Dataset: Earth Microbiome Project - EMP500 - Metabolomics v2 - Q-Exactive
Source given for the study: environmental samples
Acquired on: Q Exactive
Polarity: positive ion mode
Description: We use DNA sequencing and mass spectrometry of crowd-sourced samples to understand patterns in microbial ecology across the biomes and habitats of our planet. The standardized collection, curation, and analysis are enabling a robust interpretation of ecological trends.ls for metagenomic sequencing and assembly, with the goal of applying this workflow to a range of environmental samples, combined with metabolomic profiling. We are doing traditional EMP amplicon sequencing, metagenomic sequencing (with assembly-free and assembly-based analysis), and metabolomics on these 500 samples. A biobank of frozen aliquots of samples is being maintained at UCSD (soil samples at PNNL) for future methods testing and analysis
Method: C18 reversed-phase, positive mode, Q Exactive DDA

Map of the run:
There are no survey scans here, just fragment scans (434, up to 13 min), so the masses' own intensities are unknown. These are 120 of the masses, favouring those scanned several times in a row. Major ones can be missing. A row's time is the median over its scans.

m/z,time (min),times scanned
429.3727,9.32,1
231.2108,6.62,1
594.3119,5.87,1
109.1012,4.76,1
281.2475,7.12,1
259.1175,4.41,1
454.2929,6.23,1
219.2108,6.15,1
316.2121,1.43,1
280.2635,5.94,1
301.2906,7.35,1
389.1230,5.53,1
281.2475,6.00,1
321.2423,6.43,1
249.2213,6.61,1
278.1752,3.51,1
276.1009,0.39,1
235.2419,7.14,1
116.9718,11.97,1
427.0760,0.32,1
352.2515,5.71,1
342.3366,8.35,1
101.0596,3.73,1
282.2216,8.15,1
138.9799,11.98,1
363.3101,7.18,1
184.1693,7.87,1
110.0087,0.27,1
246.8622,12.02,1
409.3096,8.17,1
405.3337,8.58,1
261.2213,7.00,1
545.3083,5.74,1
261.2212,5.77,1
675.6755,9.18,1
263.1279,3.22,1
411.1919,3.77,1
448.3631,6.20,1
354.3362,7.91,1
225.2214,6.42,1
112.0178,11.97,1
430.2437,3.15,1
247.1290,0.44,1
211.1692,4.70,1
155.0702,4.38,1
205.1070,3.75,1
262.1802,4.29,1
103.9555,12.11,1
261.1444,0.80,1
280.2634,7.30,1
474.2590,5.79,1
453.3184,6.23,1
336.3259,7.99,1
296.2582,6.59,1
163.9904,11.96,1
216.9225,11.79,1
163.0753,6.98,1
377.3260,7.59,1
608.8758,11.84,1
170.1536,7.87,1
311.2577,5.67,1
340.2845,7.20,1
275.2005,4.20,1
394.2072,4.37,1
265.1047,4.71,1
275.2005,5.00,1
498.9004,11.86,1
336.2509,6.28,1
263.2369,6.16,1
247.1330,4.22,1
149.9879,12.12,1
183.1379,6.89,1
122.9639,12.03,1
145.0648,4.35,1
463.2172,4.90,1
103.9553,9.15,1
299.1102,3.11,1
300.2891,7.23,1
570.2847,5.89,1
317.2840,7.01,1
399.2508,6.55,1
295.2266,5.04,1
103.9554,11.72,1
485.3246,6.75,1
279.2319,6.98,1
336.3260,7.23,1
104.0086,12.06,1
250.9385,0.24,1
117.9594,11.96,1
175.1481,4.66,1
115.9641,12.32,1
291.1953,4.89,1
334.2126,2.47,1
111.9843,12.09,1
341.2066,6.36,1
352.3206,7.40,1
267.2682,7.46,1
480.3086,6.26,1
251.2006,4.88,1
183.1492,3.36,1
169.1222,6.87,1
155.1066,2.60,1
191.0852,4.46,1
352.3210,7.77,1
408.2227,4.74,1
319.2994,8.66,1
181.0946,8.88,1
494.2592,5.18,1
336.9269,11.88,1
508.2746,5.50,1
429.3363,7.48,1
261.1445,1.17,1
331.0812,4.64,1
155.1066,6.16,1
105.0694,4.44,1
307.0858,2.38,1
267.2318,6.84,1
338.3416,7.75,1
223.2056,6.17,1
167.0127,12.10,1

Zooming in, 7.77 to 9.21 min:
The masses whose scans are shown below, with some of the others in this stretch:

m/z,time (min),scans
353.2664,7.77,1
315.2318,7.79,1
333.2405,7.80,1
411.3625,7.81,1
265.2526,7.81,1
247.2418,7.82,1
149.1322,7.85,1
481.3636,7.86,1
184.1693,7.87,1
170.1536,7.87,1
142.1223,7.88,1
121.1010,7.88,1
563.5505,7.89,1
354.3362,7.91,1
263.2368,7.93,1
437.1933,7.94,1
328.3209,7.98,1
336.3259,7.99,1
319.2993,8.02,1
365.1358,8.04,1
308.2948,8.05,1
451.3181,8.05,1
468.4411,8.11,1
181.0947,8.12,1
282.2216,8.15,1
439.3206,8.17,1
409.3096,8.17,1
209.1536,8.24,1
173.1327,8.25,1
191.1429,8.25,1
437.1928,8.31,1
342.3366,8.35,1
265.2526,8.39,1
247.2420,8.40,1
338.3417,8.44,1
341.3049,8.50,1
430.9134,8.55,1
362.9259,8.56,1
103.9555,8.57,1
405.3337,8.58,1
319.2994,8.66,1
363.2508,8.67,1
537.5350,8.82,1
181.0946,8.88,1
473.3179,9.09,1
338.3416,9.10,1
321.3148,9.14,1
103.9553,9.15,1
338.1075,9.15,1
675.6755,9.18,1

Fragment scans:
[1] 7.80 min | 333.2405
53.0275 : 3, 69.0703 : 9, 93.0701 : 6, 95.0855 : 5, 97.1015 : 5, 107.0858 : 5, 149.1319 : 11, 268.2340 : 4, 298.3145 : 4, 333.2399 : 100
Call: Best ion formula, uncertain: C19H34NaO3+. This ion alone may not settle the call. Estimated probability 0.71.
Assigned peaks:
  m/z 69.0703 C5H9+
  m/z 93.0701 C7H9+
  m/z 95.0855 C7H11+
  m/z 97.1015 C7H13+
  m/z 107.0858 C8H11+
  m/z 149.1319 C11H17+
  m/z 333.2399 precursor

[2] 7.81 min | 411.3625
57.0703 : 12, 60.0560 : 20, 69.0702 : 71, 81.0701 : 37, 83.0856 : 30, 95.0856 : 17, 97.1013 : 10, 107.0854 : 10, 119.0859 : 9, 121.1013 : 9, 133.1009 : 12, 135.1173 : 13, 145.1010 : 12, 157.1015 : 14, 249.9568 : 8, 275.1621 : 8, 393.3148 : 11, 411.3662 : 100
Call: Ranked ion formulas (unconfirmed): C29H47O+, score 0.81. Assuming C29H47O+: fragments: 157.1015 C12H13+, 145.1010 C11H13+, 135.1173 C10H15+, 133.1009 C10H13+, 121.1013 C9H13+, 119.0859 C9H11+, 107.0854 C8H11+, 97.1013 C7H13+, 95.0856 C7H11+, 83.0856 C6H11+, 81.0701 C6H9+, 69.0702 C5H9+, 57.0703 C4H9+.

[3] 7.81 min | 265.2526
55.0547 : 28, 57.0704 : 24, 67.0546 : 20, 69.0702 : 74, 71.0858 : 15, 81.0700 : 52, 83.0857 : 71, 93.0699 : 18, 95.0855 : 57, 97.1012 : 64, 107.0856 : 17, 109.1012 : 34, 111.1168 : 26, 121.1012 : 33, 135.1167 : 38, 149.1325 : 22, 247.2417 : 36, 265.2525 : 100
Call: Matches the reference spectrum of FA 18:1: C18H34O2, ion [M+H-H2O]+.
Assigned peaks:
  m/z 55.0547 C4H7+
  m/z 57.0704 C4H9+
  m/z 67.0546 C5H7+
  m/z 69.0702 C5H9+
  m/z 71.0858 C5H11+
  m/z 81.0700 C6H9+
  m/z 83.0857 C6H11+
  m/z 93.0699 C7H9+
  m/z 95.0855 C7H11+
  m/z 97.1012 C7H13+
  m/z 107.0856 C8H11+
  m/z 109.1012 C8H13+
  m/z 111.1168 C8H15+
  m/z 121.1012 C9H13+
  m/z 135.1167 C10H15+
  m/z 149.1325 C11H17+
  m/z 247.2417 C18H31+ loss of H2O
  m/z 265.2525 precursor

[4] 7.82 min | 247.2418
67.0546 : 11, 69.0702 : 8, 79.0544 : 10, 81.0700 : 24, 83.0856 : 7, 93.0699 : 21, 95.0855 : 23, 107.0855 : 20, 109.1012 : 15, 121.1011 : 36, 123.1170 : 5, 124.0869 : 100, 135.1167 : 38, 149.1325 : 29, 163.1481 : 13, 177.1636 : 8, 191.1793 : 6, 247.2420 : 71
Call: Comes out with scan 3, and together they fit one molecule, C18H34O2, as [M+H-H2O]+ there and [M+H-2H2O]+ here. So this ion is probably C18H31+.
Assigned peaks:
  m/z 67.0546 C5H7+
  m/z 69.0702 C5H9+
  m/z 79.0544 C6H7+
  m/z 81.0700 C6H9+
  m/z 83.0856 C6H11+
  m/z 93.0699 C7H9+
  m/z 95.0855 C7H11+
  m/z 107.0855 C8H11+
  m/z 109.1012 C8H13+
  m/z 121.1011 C9H13+
  m/z 123.1170 C9H15+
  m/z 135.1167 C10H15+
  m/z 149.1325 C11H17+ loss of C7H14
  m/z 163.1481 C12H19+ loss of C6H12
  m/z 177.1636 C13H21+ loss of C5H10
  m/z 191.1793 C14H23+ loss of C4H8
  m/z 247.2420 precursor
Structure candidates, most likely first:
  octadeca-7,9,12-trien-6-ol, CCCCCC=CCC=CC=CC(O)CCCCC as [M+H-H2O]+ 0.16
  octadeca-9,12,15-trien-8-ol, CCC=CCC=CCC=CC(O)CCCCCCC as [M+H-H2O]+ 0.08
  octadeca-3,6,9,12-tetraene, CCC=CCC=CCC=CCC=CCCCCC as [M+H]+ 0.06
  something else 0.70

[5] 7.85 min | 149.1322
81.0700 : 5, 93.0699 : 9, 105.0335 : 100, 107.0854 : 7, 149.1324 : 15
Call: Composition C11H17+; not identified further. May be an in-source fragment.

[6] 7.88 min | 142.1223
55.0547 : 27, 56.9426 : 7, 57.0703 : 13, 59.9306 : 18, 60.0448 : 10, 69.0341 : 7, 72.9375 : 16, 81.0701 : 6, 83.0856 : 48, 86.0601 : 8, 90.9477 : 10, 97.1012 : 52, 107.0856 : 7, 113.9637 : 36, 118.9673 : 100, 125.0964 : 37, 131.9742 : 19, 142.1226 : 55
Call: Composition C8H16NO+; not identified further.

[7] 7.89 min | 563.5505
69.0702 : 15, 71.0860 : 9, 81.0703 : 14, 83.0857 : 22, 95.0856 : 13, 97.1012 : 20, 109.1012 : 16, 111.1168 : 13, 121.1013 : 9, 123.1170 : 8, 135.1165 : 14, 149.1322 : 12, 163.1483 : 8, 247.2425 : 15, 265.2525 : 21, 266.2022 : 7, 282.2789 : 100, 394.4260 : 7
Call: Composition C36H71N2O2+; not identified further. Estimated probability 1.00. Likely class: Fatty Acyls.
Assigned peaks:
  m/z 69.0702 C5H9+
  m/z 71.0860 C5H11+
  m/z 81.0703 C6H9+
  m/z 83.0857 C6H11+
  m/z 95.0856 C7H11+
  m/z 97.1012 C7H13+
  m/z 109.1012 C8H13+
  m/z 111.1168 C8H15+
  m/z 121.1013 C9H13+
  m/z 123.1170 C9H15+
  m/z 135.1165 C10H15+
  m/z 149.1322 C11H17+
  m/z 163.1483 C12H19+
  m/z 247.2425 C18H31+
  m/z 265.2525 C18H33O+
  m/z 282.2789 C18H36NO+

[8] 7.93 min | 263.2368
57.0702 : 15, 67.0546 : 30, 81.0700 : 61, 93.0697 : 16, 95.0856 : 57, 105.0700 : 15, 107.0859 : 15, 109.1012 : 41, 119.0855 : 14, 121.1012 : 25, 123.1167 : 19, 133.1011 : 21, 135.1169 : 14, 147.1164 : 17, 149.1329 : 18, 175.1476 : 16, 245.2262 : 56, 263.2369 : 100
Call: Composition C18H31O+; not identified further. Estimated probability 1.00. Likely class: Fatty Acyls.
Assigned peaks:
  m/z 57.0702 C4H9+
  m/z 67.0546 C5H7+
  m/z 81.0700 C6H9+
  m/z 93.0697 C7H9+
  m/z 95.0856 C7H11+
  m/z 105.0700 C8H9+
  m/z 107.0859 C8H11+
  m/z 109.1012 C8H13+
  m/z 119.0855 C9H11+
  m/z 121.1012 C9H13+
  m/z 123.1167 C9H15+
  m/z 133.1011 C10H13+
  m/z 135.1169 C10H15+
  m/z 147.1164 C11H15+
  m/z 149.1329 C11H17+
  m/z 175.1476 C13H19+ loss of C5H12O
  m/z 245.2262 C18H29+ loss of H2O
  m/z 263.2369 precursor

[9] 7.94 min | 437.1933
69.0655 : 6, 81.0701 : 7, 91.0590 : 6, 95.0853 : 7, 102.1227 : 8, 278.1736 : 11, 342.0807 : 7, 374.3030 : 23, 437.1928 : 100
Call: Fragments with one fitting formula: 95.0853 C7H11+, 81.0701 C6H9+.

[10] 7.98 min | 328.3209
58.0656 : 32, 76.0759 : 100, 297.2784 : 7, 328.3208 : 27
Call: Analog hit: Thr-C17:0 | CCCCCCCCCCCCCCCCC(=O)NC(C(=O)O)C(C)O | [M+H]+ | delta -43.9898 | -CO2. So [M+H]+ of C20H41NO2. Probably a carboxyl group missing; the site is not known. The link is tentative.
Assigned peaks:
  m/z 58.0656 C3H8N+
  m/z 76.0759 C3H10NO+
  m/z 328.3208 precursor

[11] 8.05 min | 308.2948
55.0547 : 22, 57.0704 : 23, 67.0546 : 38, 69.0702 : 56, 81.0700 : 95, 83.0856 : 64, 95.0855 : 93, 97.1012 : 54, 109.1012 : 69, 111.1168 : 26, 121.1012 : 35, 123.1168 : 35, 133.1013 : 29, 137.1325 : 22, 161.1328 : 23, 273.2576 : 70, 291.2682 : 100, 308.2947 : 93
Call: Tentatively the lipid FA 20:2 amide (C20H37NO, [M+H]+). Estimated probability 0.59.
Assigned peaks:
  m/z 55.0547 C4H7+
  m/z 57.0704 C4H9+
  m/z 67.0546 C5H7+
  m/z 69.0702 C5H9+
  m/z 81.0700 C6H9+
  m/z 83.0856 C6H11+
  m/z 95.0855 C7H11+
  m/z 97.1012 C7H13+
  m/z 109.1012 C8H13+
  m/z 111.1168 C8H15+
  m/z 121.1012 C9H13+
  m/z 123.1168 C9H15+
  m/z 133.1013 C10H13+
  m/z 137.1325 C10H17+
  m/z 161.1328 C12H17+
  m/z 273.2576 C20H33+ loss of H2O + NH3
  m/z 291.2682 C20H35O+ loss of NH3
  m/z 308.2947 precursor

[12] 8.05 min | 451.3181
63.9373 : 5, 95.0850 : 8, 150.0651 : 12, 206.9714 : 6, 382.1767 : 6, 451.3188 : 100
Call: Composition C28H44NaO3+; not identified further. This ion alone may not settle the call. Estimated probability 0.96.
Assigned peaks:
  m/z 95.0850 C7H11+
  m/z 451.3188 precursor

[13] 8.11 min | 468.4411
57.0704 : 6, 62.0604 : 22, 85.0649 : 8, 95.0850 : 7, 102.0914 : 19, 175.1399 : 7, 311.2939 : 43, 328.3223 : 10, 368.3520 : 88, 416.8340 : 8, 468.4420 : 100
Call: [M+H]+ of C29H57NO3; probably CCCCCCCCCCCCCCCCCC(=O)OCCN1C(C)(C)CC(O)CC1(C)C or a near isomer. Estimated probability 0.71. Likely class: Fatty Acyls.
Assigned peaks:
  m/z 57.0704 C4H9+
  m/z 62.0604 C2H8NO+
  m/z 85.0649 C5H9O+
  m/z 95.0850 C7H11+
  m/z 102.0914 C5H12NO+
  m/z 311.2939 C20H39O2+
  m/z 368.3520 C23H46NO2+
  m/z 468.4420 precursor

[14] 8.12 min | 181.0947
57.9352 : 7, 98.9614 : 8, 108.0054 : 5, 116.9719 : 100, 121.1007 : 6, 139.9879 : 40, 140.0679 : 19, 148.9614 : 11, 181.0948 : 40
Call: Best ion formula, uncertain: C7H14N2NaO2+. Some main peaks are unassigned, so the spectrum may be mixed.

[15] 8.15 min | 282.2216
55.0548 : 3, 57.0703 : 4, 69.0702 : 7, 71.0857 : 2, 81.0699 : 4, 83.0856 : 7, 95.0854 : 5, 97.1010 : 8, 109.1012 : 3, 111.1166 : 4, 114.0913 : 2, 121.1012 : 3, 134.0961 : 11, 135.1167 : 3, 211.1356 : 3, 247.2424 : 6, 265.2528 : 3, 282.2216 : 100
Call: Best ion formula, uncertain: C20H28N+. Estimated probability 0.81.
Assigned peaks:
  m/z 55.0548 C4H7+
  m/z 57.0703 C4H9+
  m/z 69.0702 C5H9+
  m/z 71.0857 C5H11+
  m/z 81.0699 C6H9+
  m/z 83.0856 C6H11+
  m/z 95.0854 C7H11+
  m/z 97.1010 C7H13+
  m/z 109.1012 C8H13+
  m/z 111.1166 C8H15+
  m/z 121.1012 C9H13+
  m/z 134.0961 C9H12N+
  m/z 135.1167 C10H15+
  m/z 211.1356 C15H17N+•
  m/z 282.2216 precursor

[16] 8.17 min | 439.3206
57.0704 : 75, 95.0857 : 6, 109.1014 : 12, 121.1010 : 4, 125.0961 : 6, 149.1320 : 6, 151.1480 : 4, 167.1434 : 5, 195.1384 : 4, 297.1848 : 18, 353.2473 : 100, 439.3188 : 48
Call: C29H43O3+; most likely C29H42O3 as [M+H]+. No structure assigned. Estimated probability 0.75.
Assigned peaks:
  m/z 57.0704 C4H9+
  m/z 95.0857 C7H11+
  m/z 109.1014 C8H13+
  m/z 121.1010 C9H13+
  m/z 125.0961 C8H13O+
  m/z 149.1320 C11H17+
  m/z 151.1480 C11H19+
  m/z 167.1434 C11H19O+
  m/z 195.1384 C12H19O2+
  m/z 297.1848 C20H25O2+
  m/z 353.2473 C24H33O2+ loss of C5H10O
  m/z 439.3188 precursor

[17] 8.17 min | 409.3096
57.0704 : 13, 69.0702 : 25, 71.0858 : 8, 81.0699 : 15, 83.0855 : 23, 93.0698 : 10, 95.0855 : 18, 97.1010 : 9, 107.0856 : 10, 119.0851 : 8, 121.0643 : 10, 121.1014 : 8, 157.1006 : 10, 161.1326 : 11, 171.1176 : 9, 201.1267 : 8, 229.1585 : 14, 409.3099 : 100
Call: Composition C28H41O2+; not identified further. This scan alone may not settle the call. Estimated probability 0.94.
Assigned peaks:
  m/z 57.0704 C4H9+
  m/z 69.0702 C5H9+
  m/z 71.0858 C5H11+
  m/z 81.0699 C6H9+
  m/z 83.0855 C6H11+
  m/z 93.0698 C7H9+
  m/z 95.0855 C7H11+
  m/z 97.1010 C7H13+
  m/z 107.0856 C8H11+
  m/z 119.0851 C9H11+
  m/z 121.0643 C8H9O+
  m/z 121.1014 C9H13+
  m/z 157.1006 C12H13+
  m/z 161.1326 C12H17+
  m/z 171.1176 C13H15+
  m/z 201.1267 C14H17O+
  m/z 229.1585 C16H21O+
  m/z 409.3099 precursor

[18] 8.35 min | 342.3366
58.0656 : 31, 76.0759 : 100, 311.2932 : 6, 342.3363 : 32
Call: C21H44NO2+; most likely C21H43NO2 as [M+H]+. No structure assigned. Estimated probability 0.97. Likely class: Fatty Acyls.
Assigned peaks:
  m/z 58.0656 C3H8N+
  m/z 76.0759 C3H10NO+
  m/z 342.3363 precursor
Structure candidates for C21H43NO2 [M+H]+, most likely first:
  N-(2-hydroxypropyl)octadecanamide, CCCCCCCCCCCCCCCCCC(=O)NCC(C)O 0.48
  something else 0.52

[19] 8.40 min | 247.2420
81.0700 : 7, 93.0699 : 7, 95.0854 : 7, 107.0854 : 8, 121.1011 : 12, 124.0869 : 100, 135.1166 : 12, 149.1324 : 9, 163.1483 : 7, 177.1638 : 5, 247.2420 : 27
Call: Composition C18H31+; not identified further. Some main peaks are unassigned, so the spectrum may be mixed.

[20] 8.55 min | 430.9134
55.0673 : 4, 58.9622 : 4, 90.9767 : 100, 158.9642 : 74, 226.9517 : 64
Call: Reads as salt cluster ion. Estimated probability 0.84.

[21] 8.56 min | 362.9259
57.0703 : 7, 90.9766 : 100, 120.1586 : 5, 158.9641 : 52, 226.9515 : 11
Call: Reads as salt cluster ion. Estimated probability 0.94.

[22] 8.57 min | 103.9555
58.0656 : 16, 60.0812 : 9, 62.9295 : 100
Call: Unassigned.

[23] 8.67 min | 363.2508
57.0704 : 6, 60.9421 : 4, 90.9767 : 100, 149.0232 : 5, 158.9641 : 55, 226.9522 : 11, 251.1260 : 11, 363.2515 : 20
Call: Composition C20H36NaO4+; not identified further. Some main peaks are unassigned, so the spectrum may be mixed.

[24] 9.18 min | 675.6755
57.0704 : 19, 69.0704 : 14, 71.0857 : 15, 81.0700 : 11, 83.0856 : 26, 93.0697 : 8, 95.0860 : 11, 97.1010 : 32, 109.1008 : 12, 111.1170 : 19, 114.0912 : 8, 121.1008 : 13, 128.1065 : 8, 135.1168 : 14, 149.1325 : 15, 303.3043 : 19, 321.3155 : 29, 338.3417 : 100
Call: Composition C44H87N2O2+; not identified further. Estimated probability 0.99. Likely class: Fatty Acyls.
Assigned peaks:
  m/z 57.0704 C4H9+
  m/z 69.0704 C5H9+
  m/z 71.0857 C5H11+
  m/z 81.0700 C6H9+
  m/z 83.0856 C6H11+
  m/z 93.0697 C7H9+
  m/z 95.0860 C7H11+
  m/z 97.1010 C7H13+
  m/z 109.1008 C8H13+
  m/z 111.1170 C8H15+
  m/z 114.0912 C6H12NO+
  m/z 121.1008 C9H13+
  m/z 128.1065 C7H14NO+
  m/z 135.1168 C10H15+
  m/z 149.1325 C11H17+
  m/z 303.3043 C22H39+
  m/z 321.3155 C22H41O+
  m/z 338.3417 C22H44NO+

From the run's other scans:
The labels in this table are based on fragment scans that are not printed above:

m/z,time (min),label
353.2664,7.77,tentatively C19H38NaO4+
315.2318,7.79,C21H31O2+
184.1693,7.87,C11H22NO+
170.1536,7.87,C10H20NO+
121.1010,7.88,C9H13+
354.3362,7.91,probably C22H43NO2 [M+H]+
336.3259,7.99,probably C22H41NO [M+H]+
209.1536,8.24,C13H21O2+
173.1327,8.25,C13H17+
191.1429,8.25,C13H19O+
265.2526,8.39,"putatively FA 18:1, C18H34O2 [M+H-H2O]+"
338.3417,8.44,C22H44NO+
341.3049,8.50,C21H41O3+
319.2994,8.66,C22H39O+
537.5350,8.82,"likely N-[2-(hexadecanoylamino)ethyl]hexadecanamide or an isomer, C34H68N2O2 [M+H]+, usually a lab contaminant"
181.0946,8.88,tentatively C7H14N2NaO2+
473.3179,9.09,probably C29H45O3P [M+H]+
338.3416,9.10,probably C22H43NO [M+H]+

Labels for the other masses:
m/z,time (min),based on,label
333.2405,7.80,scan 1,tentatively C19H34NaO3+
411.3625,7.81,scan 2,unknown
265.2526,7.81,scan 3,"putatively FA 18:1, C18H34O2 [M+H-H2O]+"
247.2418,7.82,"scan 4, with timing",probably [M+H-2H2O]+ of the molecule that gives 265.2526 (putatively FA 18:1)
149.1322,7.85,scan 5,probably C11H17+
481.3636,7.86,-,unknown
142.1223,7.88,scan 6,probably C8H16NO+
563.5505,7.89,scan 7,C36H71N2O2+
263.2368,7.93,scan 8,C18H31O+
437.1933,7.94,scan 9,unknown
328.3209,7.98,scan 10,probably C20H41NO2 [M+H]+
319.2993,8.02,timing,probably [M+H-NH3]+ of the molecule that gives 336.3259 (C22H41NO)
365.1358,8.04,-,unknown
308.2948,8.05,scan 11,"tentatively FA 20:2 amide, C20H37NO [M+H]+"
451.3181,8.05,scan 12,probably C28H44NaO3+
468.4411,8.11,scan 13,"likely CCCCCCCCCCCCCCCCCC(=O)OCCN1C(C)(C)CC(O)CC1(C)C or an isomer, C29H57NO3 [M+H]+, usually a lab contaminant"
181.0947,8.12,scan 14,tentatively C7H14N2NaO2+ (the spectrum may be mixed)
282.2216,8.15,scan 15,tentatively C20H28N+
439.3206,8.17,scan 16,probably C29H42O3 [M+H]+
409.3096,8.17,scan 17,probably C28H41O2+
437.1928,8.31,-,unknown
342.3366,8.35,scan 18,probably C21H43NO2 [M+H]+
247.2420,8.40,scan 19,probably C18H31+ (the spectrum may be mixed)
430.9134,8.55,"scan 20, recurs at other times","probably a salt cluster ion (perhaps background, or a peak's tail)"
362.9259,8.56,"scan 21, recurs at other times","probably a salt cluster ion (perhaps background, or a peak's tail)"
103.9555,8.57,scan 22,unknown
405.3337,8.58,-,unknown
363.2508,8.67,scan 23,probably C20H36NaO4+ (the spectrum may be mixed)
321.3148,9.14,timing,probably [M+H-NH3]+ of the molecule that gives 338.3416 (C22H43NO)
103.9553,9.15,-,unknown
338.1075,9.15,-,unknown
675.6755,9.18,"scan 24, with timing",probably [2M+H]+ of the molecule that gives 338.3416 (C22H43NO)

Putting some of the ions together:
- At 7.81 min, 2 masses probably come from one molecule, putatively FA 18:1 (C18H34O2): 265.2526 [M+H-H2O]+ and 247.2418 [M+H-2H2O]+.
- At 7.99 min, 2 masses probably come from one molecule, C22H41NO: 336.3259 [M+H]+ and 319.2993 [M+H-NH3]+.
- At 9.10 min, 3 masses probably come from one molecule, C22H43NO: 338.3416 [M+H]+, 675.6755 [2M+H]+ and 321.3148 [M+H-NH3]+.